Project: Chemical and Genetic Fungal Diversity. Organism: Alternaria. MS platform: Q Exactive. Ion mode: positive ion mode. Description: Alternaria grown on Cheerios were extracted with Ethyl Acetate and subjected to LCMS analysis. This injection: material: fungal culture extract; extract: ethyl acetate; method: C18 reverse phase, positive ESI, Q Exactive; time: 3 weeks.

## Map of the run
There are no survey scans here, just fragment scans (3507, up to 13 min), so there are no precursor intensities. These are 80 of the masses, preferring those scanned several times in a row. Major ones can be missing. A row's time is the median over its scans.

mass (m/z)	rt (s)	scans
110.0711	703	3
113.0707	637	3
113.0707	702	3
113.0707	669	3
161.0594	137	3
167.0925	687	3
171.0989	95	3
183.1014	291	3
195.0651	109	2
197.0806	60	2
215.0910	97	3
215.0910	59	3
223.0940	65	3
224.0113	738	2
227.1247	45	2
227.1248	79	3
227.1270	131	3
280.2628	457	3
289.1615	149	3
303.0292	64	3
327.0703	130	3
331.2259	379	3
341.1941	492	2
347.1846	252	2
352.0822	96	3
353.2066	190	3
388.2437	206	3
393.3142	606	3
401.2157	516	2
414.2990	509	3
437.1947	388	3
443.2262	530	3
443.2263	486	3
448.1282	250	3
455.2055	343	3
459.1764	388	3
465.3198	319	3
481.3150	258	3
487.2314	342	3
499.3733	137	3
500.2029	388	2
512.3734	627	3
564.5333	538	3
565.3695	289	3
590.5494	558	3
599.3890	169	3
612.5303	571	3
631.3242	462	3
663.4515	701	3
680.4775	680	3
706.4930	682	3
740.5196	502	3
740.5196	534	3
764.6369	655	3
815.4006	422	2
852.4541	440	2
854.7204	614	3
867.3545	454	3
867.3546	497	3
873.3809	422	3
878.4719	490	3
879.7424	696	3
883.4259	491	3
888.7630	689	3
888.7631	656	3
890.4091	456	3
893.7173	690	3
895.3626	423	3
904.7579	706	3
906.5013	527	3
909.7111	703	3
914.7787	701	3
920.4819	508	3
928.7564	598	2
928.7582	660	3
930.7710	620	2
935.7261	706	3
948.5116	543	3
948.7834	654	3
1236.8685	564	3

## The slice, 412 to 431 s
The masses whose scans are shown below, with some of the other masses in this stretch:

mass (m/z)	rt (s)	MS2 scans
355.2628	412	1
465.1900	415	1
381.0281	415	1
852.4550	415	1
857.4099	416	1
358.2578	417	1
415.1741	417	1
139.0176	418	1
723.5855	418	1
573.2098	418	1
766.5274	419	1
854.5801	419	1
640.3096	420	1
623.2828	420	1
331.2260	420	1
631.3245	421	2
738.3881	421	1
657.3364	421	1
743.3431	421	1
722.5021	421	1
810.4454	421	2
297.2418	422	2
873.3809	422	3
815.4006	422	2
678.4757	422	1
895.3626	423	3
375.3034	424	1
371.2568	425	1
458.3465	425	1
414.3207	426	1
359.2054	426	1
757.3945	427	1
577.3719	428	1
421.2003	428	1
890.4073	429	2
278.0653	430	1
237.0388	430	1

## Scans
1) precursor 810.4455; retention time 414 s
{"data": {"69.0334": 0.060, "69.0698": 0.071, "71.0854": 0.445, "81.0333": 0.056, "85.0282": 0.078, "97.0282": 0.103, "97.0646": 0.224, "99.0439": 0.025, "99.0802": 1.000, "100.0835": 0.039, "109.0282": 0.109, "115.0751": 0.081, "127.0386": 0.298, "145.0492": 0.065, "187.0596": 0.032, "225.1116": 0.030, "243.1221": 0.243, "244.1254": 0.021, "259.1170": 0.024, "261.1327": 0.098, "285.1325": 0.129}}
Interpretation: Likely formula C38H64O17 ([M+NH4]+, ion C38H68NO17+). Class: Saccharolipids.
Peaks:
  285.1325 C14H21O6+
  261.1327 C12H21O6+
  243.1221 C12H19O5+
  145.0492 C6H9O4+
  127.0386 C6H7O3+
  115.0751 C6H11O2+
  109.0282 C6H5O2+
  99.0802 C6H11O+
  97.0646 C6H9O+
  97.0282 C5H5O2+
  85.0282 C4H5O2+
  81.0333 C5H5O+
  71.0854 C5H11+
  69.0698 C5H9+
  69.0334 C4H5O+

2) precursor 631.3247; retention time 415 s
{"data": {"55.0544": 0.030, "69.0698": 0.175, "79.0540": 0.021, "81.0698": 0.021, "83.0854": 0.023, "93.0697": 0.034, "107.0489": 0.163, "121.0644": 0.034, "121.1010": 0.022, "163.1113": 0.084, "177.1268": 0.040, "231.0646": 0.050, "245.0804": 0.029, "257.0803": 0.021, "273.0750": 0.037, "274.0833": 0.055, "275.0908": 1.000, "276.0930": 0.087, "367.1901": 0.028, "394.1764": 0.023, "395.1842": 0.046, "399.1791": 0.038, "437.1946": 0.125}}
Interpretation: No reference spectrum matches. Formula candidates: C38H47O8+, score 0.61. The first would be C38H46O8 as [M+H]+. Assuming C38H47O8+: assigned product ions: 437.1946 C26H29O6+, 395.1842 C24H27O5+, 275.0908 C15H15O5+, 231.0646 C13H11O4+, 177.1268 C12H17O+, 163.1113 C11H15O+, 107.0489 C7H7O+, 69.0698 C5H9+.

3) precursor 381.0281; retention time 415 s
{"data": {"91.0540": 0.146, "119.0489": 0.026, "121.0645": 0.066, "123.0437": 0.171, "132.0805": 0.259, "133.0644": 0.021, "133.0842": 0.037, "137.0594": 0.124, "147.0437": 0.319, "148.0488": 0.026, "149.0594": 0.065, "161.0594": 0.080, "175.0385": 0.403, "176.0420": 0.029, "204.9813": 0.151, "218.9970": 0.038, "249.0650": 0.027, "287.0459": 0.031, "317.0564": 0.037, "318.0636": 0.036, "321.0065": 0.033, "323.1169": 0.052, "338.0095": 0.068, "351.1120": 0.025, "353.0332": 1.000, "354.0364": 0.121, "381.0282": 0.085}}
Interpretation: Tentative composition C18H15Cl2O5+.
Peaks:
  381.0282 precursor
  353.0332 C17H15Cl2O4+ (loss of CO)
  204.9813 C8H7Cl2O2+
  175.0385 C10H7O3+
  161.0594 C10H9O2+
  149.0594 C9H9O2+
  147.0437 C9H7O2+
  137.0594 C8H9O2+
  123.0437 C7H7O2+
  121.0645 C8H9O+
  91.0540 C7H7+

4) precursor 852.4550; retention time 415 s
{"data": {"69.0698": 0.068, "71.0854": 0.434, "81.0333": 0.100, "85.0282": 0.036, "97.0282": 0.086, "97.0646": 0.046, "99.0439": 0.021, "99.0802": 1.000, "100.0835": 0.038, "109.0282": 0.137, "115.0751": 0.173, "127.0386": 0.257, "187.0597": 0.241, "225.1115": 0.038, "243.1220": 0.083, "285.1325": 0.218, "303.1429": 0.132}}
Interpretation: Tentative composition C40H70NO18+. Another ion of the same compound would help confirm this.
Peaks:
  303.1429 C14H23O7+
  285.1325 C14H21O6+
  243.1220 C12H19O5+
  187.0597 C8H11O5+
  127.0386 C6H7O3+
  115.0751 C6H11O2+
  109.0282 C6H5O2+
  99.0802 C6H11O+
  97.0646 C6H9O+
  97.0282 C5H5O2+
  81.0333 C5H5O+
  71.0854 C5H11+
  69.0698 C5H9+

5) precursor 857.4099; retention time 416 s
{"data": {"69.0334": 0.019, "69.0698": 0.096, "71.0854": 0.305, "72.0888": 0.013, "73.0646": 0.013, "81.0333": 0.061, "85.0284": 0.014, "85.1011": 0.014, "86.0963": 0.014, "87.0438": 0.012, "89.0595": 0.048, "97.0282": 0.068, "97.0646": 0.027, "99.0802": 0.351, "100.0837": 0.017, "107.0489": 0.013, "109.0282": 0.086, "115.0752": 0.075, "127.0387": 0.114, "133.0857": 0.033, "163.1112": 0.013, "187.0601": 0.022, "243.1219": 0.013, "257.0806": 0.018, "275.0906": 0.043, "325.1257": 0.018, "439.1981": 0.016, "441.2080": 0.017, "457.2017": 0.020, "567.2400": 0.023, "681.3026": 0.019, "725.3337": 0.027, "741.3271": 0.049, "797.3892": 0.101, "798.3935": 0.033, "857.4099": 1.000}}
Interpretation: Tentative composition C40H66NaO18+. Another ion of the same compound would help confirm this.
Peaks:
  857.4099 precursor
  797.3892 C38H62NaO16+ (loss of C2H4O2)
  741.3271 C34H54NaO16+
  725.3337 C34H54NaO15+
  567.2400 C26H40NaO12+
  457.2017 C29H29O5+
  441.2080 C20H34NaO9+
  325.1257 C14H22NaO7+
  275.0906 C15H15O5+
  257.0806 C15H13O4+
  187.0601 C8H11O5+
  133.0857 C6H13O3+
  127.0387 C6H7O3+
  115.0752 C6H11O2+
  109.0282 C6H5O2+
  99.0802 C6H11O+
  97.0646 C6H9O+
  97.0282 C5H5O2+
  89.0595 C4H9O2+
  85.0284 C4H5O2+
  81.0333 C5H5O+
  71.0854 C5H11+
  69.0698 C5H9+
  69.0334 C4H5O+

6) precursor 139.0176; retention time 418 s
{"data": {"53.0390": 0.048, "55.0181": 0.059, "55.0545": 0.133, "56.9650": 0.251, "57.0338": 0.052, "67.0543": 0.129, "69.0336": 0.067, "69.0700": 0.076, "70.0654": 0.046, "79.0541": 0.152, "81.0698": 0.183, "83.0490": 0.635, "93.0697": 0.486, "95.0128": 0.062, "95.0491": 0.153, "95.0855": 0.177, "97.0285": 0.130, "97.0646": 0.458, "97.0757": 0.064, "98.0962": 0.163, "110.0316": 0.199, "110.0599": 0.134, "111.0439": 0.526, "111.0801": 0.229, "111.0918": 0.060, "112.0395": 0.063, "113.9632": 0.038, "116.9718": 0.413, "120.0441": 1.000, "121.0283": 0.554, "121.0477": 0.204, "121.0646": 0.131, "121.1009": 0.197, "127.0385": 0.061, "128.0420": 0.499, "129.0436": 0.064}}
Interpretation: Probably not a sample metabolite as such: calcium adduct ion, CaC4H7N2O+. This scan alone may not settle the call.

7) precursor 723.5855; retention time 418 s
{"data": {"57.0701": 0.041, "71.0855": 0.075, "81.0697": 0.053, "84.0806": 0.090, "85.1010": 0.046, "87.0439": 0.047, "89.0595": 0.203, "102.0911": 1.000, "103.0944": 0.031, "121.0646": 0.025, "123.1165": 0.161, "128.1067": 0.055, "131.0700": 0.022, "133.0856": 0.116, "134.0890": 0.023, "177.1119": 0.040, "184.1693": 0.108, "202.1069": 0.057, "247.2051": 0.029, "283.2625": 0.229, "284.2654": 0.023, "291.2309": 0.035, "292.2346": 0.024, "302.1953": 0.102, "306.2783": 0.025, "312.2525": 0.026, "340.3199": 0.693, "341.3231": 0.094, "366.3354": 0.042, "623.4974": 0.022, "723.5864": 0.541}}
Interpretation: Tentative composition C42H79N2O7+. This scan alone may not settle the call.
Peaks:
  723.5864 precursor
  366.3354 C23H44NO2+
  340.3199 C21H42NO2+
  302.1953 C15H28NO5+
  283.2625 C18H35O2+
  202.1069 C9H16NO4+
  184.1693 C11H22NO+
  128.1067 C7H14NO+
  123.1165 C9H15+
  102.0911 C5H12NO+
  87.0439 C4H7O2+
  85.1010 C6H13+
  84.0806 C5H10N+
  81.0697 C6H9+
  71.0855 C5H11+
  57.0701 C4H9+

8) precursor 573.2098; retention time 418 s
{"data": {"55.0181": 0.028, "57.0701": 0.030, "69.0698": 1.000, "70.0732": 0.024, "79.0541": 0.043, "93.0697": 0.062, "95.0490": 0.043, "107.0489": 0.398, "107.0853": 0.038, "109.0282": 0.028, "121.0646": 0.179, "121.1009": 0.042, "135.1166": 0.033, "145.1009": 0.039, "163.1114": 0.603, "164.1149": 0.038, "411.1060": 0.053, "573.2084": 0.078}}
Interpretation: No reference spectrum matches. Formula candidates: C33H33O9+, score 0.56. The first would be C33H32O9 as [M+H]+. Assuming C33H33O9+: assigned product ions: 411.1060 C22H19O8+, 163.1114 C11H15O+, 121.1009 C9H13+, 121.0646 C8H9O+, 107.0489 C7H7O+, 95.0490 C6H7O+, 93.0697 C7H9+, 79.0541 C6H7+, 69.0698 C5H9+.

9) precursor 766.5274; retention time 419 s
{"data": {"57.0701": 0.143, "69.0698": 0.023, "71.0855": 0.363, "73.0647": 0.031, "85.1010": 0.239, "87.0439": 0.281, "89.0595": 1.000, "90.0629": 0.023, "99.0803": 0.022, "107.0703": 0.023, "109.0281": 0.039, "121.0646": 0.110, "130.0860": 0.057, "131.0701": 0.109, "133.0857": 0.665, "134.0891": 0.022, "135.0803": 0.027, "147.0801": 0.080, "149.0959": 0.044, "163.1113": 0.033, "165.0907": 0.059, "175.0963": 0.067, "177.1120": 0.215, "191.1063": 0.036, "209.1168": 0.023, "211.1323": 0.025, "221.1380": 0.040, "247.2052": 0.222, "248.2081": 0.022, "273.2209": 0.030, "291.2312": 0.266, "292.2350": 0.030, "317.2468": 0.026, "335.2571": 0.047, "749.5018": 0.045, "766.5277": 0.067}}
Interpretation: [M+NH4]+ of C39H72O13; a weak lead is CCCCCCCCCc1ccc(OCCOCCOCCOCCOCCOCCOCCOCCOCCOCCOCCOCCO)cc1 or something close to it.
Chance of each structure for C39H72O13 [M+NH4]+:
  0.33 CCCCCCCCCc1ccc(OCCOCCOCCOCCOCCOCCOCCOCCOCCOCCOCCOCCO)cc1
  0.04 CCCCCCC(C)(C)c1ccc(OCCOCCOCCOCCOCCOCCOCCOCCOCCOCCOCCOCCO)cc1
  0.63 not listed
Peaks:
  766.5277 precursor
  749.5018 C39H73O13+ (loss of NH3)
  335.2571 C21H35O3+
  291.2312 C19H31O2+
  247.2052 C17H27O+
  221.1380 C10H21O5+
  177.1120 C8H17O4+
  175.0963 C8H15O4+
  165.0907 C10H13O2+
  149.0959 C10H13O+
  147.0801 C10H11O+
  133.0857 C6H13O3+
  131.0701 C6H11O3+
  121.0646 C8H9O+
  89.0595 C4H9O2+
  87.0439 C4H7O2+
  85.1010 C6H13+
  71.0855 C5H11+
  57.0701 C4H9+

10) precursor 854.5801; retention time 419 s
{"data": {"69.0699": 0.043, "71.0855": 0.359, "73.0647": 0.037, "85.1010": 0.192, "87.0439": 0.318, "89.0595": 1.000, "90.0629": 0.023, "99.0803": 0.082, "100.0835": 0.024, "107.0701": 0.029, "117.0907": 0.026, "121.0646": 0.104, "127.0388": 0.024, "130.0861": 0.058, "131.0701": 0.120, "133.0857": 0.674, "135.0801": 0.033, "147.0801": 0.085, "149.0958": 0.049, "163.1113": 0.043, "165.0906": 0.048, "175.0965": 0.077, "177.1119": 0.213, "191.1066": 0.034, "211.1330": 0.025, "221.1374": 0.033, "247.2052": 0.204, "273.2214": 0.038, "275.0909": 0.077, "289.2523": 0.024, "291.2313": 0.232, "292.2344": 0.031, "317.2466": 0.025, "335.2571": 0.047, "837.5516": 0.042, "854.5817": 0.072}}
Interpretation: [M+NH4]+ of C43H80O15; a weak lead is CCCCCCCCCc1ccc(OCCOCCOCCOCCOCCOCCOCCOCCOCCOCCOCCOCCOCCOCCO)cc1 or something close to it. Class: Phenol ethers.
Chance of each structure for C43H80O15 [M+NH4]+:
  0.33 CCCCCCCCCc1ccc(OCCOCCOCCOCCOCCOCCOCCOCCOCCOCCOCCOCCOCCOCCO)cc1
  0.06 CCC(C)CCC(CC)c1ccc(OCCOCCOCCOCCOCCOCCOCCOCCOCCOCCOCCOCCOCCOCCO)cc1
  0.04 CCCCCCC(C)(C)c1ccc(OCCOCCOCCOCCOCCOCCOCCOCCOCCOCCOCCOCCOCCOCCO)cc1
  0.57 not listed
Peaks:
  854.5817 precursor
  335.2571 C21H35O3+
  291.2313 C19H31O2+
  275.0909 C15H15O5+
  247.2052 C17H27O+
  177.1119 C8H17O4+
  175.0965 C8H15O4+
  165.0906 C10H13O2+
  163.1113 C11H15O+
  149.0958 C10H13O+
  147.0801 C10H11O+
  133.0857 C6H13O3+
  131.0701 C6H11O3+
  121.0646 C8H9O+
  99.0803 C6H11O+
  89.0595 C4H9O2+
  87.0439 C4H7O2+
  85.1010 C6H13+
  71.0855 C5H11+
  69.0699 C5H9+

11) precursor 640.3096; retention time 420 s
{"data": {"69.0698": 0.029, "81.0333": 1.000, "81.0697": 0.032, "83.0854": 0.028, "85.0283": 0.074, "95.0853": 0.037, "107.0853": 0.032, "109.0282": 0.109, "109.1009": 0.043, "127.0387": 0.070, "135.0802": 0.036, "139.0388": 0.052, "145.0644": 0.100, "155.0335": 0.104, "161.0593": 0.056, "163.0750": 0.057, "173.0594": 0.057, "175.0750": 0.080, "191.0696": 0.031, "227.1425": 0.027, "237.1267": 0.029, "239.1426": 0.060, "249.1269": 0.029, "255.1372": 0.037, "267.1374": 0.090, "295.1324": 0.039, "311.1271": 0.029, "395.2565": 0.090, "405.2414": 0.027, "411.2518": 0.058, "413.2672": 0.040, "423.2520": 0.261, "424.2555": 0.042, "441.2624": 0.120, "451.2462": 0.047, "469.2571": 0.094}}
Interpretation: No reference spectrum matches. Formula candidates: C35H46NO10+, score 0.58. Assuming C35H46NO10+: fragments: 469.2571 C28H37O6+, 451.2462 C28H35O5+, 441.2624 C27H37O5+, 423.2520 C27H35O4+, 413.2672 C26H37O4+, 411.2518 C26H35O4+, 395.2565 C26H35O3+, 267.1374 C18H19O2+, 239.1426 C17H19O+, 175.0750 C11H11O2+, 173.0594 C11H9O2+, 163.0750 C10H11O2+, 161.0593 C10H9O2+, 155.0335 C7H7O4+, 145.0644 C10H9O+, 139.0388 C7H7O3+, 127.0387 C6H7O3+, 109.1009 C8H13+, 109.0282 C6H5O2+, 85.0283 C4H5O2+, 81.0333 C5H5O+.

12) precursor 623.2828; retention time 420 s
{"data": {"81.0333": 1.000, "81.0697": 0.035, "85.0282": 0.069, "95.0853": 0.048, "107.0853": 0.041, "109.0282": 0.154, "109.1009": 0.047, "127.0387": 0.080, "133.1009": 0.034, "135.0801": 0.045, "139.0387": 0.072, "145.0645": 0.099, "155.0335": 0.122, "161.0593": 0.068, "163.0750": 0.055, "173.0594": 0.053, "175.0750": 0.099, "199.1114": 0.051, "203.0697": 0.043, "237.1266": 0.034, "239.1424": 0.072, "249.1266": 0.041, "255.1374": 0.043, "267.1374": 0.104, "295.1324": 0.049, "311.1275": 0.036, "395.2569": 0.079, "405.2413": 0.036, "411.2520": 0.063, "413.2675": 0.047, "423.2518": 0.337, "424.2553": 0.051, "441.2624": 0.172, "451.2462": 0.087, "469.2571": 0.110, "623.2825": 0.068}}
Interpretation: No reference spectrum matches. Formula candidates: C35H43O10+, score 0.56. The first would be C35H42O10 as [M+H]+. Assuming C35H43O10+: fragment formulas: 469.2571 C28H37O6+, 451.2462 C28H35O5+, 441.2624 C27H37O5+, 423.2518 C27H35O4+, 413.2675 C26H37O4+, 411.2520 C26H35O4+, 395.2569 C26H35O3+, 295.1324 C19H19O3+, 267.1374 C18H19O2+, 255.1374 C17H19O2+, 249.1266 C18H17O+, 239.1424 C17H19O+, 203.0697 C12H11O3+, 199.1114 C14H15O+, 175.0750 C11H11O2+, 173.0594 C11H9O2+, 163.0750 C10H11O2+, 161.0593 C10H9O2+, 155.0335 C7H7O4+, 145.0645 C10H9O+, 139.0387 C7H7O3+, 135.0801 C9H11O+, 127.0387 C6H7O3+, 109.1009 C8H13+, 109.0282 C6H5O2+, 107.0853 C8H11+, 95.0853 C7H11+, 85.0282 C4H5O2+, 81.0333 C5H5O+.

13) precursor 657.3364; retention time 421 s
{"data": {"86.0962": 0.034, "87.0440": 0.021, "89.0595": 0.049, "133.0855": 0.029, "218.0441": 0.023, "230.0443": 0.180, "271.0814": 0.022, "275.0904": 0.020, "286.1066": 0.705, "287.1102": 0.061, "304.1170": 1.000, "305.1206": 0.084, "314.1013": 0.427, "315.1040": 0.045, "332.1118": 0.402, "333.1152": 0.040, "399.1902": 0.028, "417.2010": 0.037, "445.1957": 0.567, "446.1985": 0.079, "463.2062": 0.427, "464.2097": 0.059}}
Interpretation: Tentative composition C35H49N2O10+.
Peaks:
  463.2062 C23H31N2O8+
  445.1957 C23H29N2O7+
  332.1118 C17H18NO6+
  314.1013 C17H16NO5+
  304.1170 C16H18NO5+
  286.1066 C16H16NO4+
  230.0443 C12H8NO4+

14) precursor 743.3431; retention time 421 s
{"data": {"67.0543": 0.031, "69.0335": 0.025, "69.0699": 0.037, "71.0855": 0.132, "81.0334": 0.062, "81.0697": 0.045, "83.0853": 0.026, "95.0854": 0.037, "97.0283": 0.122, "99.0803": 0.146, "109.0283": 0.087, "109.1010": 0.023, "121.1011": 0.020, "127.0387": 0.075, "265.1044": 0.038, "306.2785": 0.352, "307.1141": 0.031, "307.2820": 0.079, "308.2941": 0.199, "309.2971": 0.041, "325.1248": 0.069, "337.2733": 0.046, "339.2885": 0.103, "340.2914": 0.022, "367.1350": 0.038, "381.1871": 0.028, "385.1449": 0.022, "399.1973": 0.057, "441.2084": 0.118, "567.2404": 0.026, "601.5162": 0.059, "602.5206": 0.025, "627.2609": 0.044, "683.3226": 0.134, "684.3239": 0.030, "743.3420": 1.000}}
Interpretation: Likely formula C34H56O16 ([M+Na]+, ion C34H56NaO16+). Class: Saccharolipids.
Peaks:
  743.3420 precursor
  683.3226 C32H52NaO14+ (loss of C2H4O2)
  627.2609 C28H44NaO14+
  567.2404 C26H40NaO12+
  441.2084 C20H34NaO9+
  399.1973 C18H32NaO8+
  385.1449 C16H26NaO9+
  381.1871 C18H30NaO7+
  367.1350 C16H24NaO8+
  339.2885 C21H39O3+
  337.2733 C21H37O3+
  325.1248 C14H22NaO7+
  307.1141 C14H20NaO6+
  265.1044 C12H18NaO5+
  127.0387 C6H7O3+
  121.1011 C9H13+
  109.1010 C8H13+
  109.0283 C6H5O2+
  99.0803 C6H11O+
  97.0283 C5H5O2+
  95.0854 C7H11+
  83.0853 C6H11+
  81.0697 C6H9+
  81.0334 C5H5O+
  71.0855 C5H11+
  69.0699 C5H9+
  69.0335 C4H5O+
  67.0543 C5H7+

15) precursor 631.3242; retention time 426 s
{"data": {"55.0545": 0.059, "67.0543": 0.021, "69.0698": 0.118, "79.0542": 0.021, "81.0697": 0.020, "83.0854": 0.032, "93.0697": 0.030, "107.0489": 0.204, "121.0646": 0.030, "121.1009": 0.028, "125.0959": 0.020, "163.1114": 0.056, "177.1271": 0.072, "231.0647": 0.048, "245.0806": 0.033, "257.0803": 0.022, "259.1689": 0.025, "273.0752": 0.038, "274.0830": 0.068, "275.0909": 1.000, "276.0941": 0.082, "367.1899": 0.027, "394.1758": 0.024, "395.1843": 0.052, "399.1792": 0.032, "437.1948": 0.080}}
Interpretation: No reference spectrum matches. Formula candidates: C38H47O8+, score 0.44; C30H51N2O10S+, score 0.31. Fragments with one fitting formula: 163.1114 C11H15O+, 107.0489 C7H7O+, 69.0698 C5H9+, 55.0545 C4H7+.

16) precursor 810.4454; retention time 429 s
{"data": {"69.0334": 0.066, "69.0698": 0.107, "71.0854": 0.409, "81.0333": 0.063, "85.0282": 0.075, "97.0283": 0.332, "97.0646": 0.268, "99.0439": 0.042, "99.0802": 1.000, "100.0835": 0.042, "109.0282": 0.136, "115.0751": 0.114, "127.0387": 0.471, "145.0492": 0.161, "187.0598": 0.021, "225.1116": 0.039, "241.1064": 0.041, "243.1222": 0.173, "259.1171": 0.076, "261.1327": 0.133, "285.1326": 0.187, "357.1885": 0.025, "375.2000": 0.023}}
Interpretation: Likely formula C38H64O17 ([M+NH4]+, ion C38H68NO17+). Class: Saccharolipids.
Peaks:
  285.1326 C14H21O6+
  261.1327 C12H21O6+
  259.1171 C12H19O6+
  243.1222 C12H19O5+
  241.1064 C12H17O5+
  145.0492 C6H9O4+
  127.0387 C6H7O3+
  115.0751 C6H11O2+
  109.0282 C6H5O2+
  99.0802 C6H11O+
  99.0439 C5H7O2+
  97.0646 C6H9O+
  97.0283 C5H5O2+
  85.0282 C4H5O2+
  81.0333 C5H5O+
  71.0854 C5H11+
  69.0698 C5H9+
  69.0334 C4H5O+

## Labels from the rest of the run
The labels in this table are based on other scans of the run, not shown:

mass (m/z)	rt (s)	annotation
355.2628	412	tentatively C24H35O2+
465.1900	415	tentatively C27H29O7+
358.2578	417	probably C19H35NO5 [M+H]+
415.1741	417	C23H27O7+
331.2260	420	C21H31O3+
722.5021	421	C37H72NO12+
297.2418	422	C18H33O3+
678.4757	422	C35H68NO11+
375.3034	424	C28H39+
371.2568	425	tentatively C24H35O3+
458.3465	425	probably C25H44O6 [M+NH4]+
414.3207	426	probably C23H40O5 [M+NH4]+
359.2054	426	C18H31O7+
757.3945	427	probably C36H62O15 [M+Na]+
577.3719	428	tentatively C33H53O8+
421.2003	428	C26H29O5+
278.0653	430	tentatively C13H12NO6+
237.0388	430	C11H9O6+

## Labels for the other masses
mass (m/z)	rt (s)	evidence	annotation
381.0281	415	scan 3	tentatively C18H15Cl2O5+
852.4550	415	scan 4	tentatively C40H70NO18+
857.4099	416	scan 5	tentatively C40H66NaO18+
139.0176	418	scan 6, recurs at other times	probably a calcium adduct ion (perhaps background, or a peak's tail)
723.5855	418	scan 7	tentatively C42H79N2O7+
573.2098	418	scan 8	unknown
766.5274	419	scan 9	tentatively CCCCCCCCCc1ccc(OCCOCCOCCOCCOCCOCCOCCOCCOCCOCCOCCOCCO)cc1 or an isomer, C39H72O13 [M+NH4]+, usually a lab contaminant
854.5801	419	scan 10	tentatively CCCCCCCCCc1ccc(OCCOCCOCCOCCOCCOCCOCCOCCOCCOCCOCCOCCOCCOCCO)cc1 or an isomer, C43H80O15 [M+NH4]+, usually a lab contaminant
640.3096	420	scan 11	unknown
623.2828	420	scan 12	unknown
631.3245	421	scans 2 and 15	unknown
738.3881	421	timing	probably [M+NH4]+ of the molecule that gives 743.3431 (C34H56O16)
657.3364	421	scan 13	tentatively C35H49N2O10+
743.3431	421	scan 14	probably C34H56O16 [M+Na]+
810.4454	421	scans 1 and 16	probably C38H64O17 [M+NH4]+
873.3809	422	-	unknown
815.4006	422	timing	probably [M+Na]+ of the molecule that gives 810.4454 (C38H64O17)
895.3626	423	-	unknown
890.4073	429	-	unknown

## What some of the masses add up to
- At 421 s, 2 masses probably come from one molecule, C34H56O16: 743.3431 [M+Na]+ and 738.3881 [M+NH4]+.
- At 421 s, 2 masses probably come from one molecule, C38H64O17: 810.4454 [M+NH4]+ and 815.4006 [M+Na]+.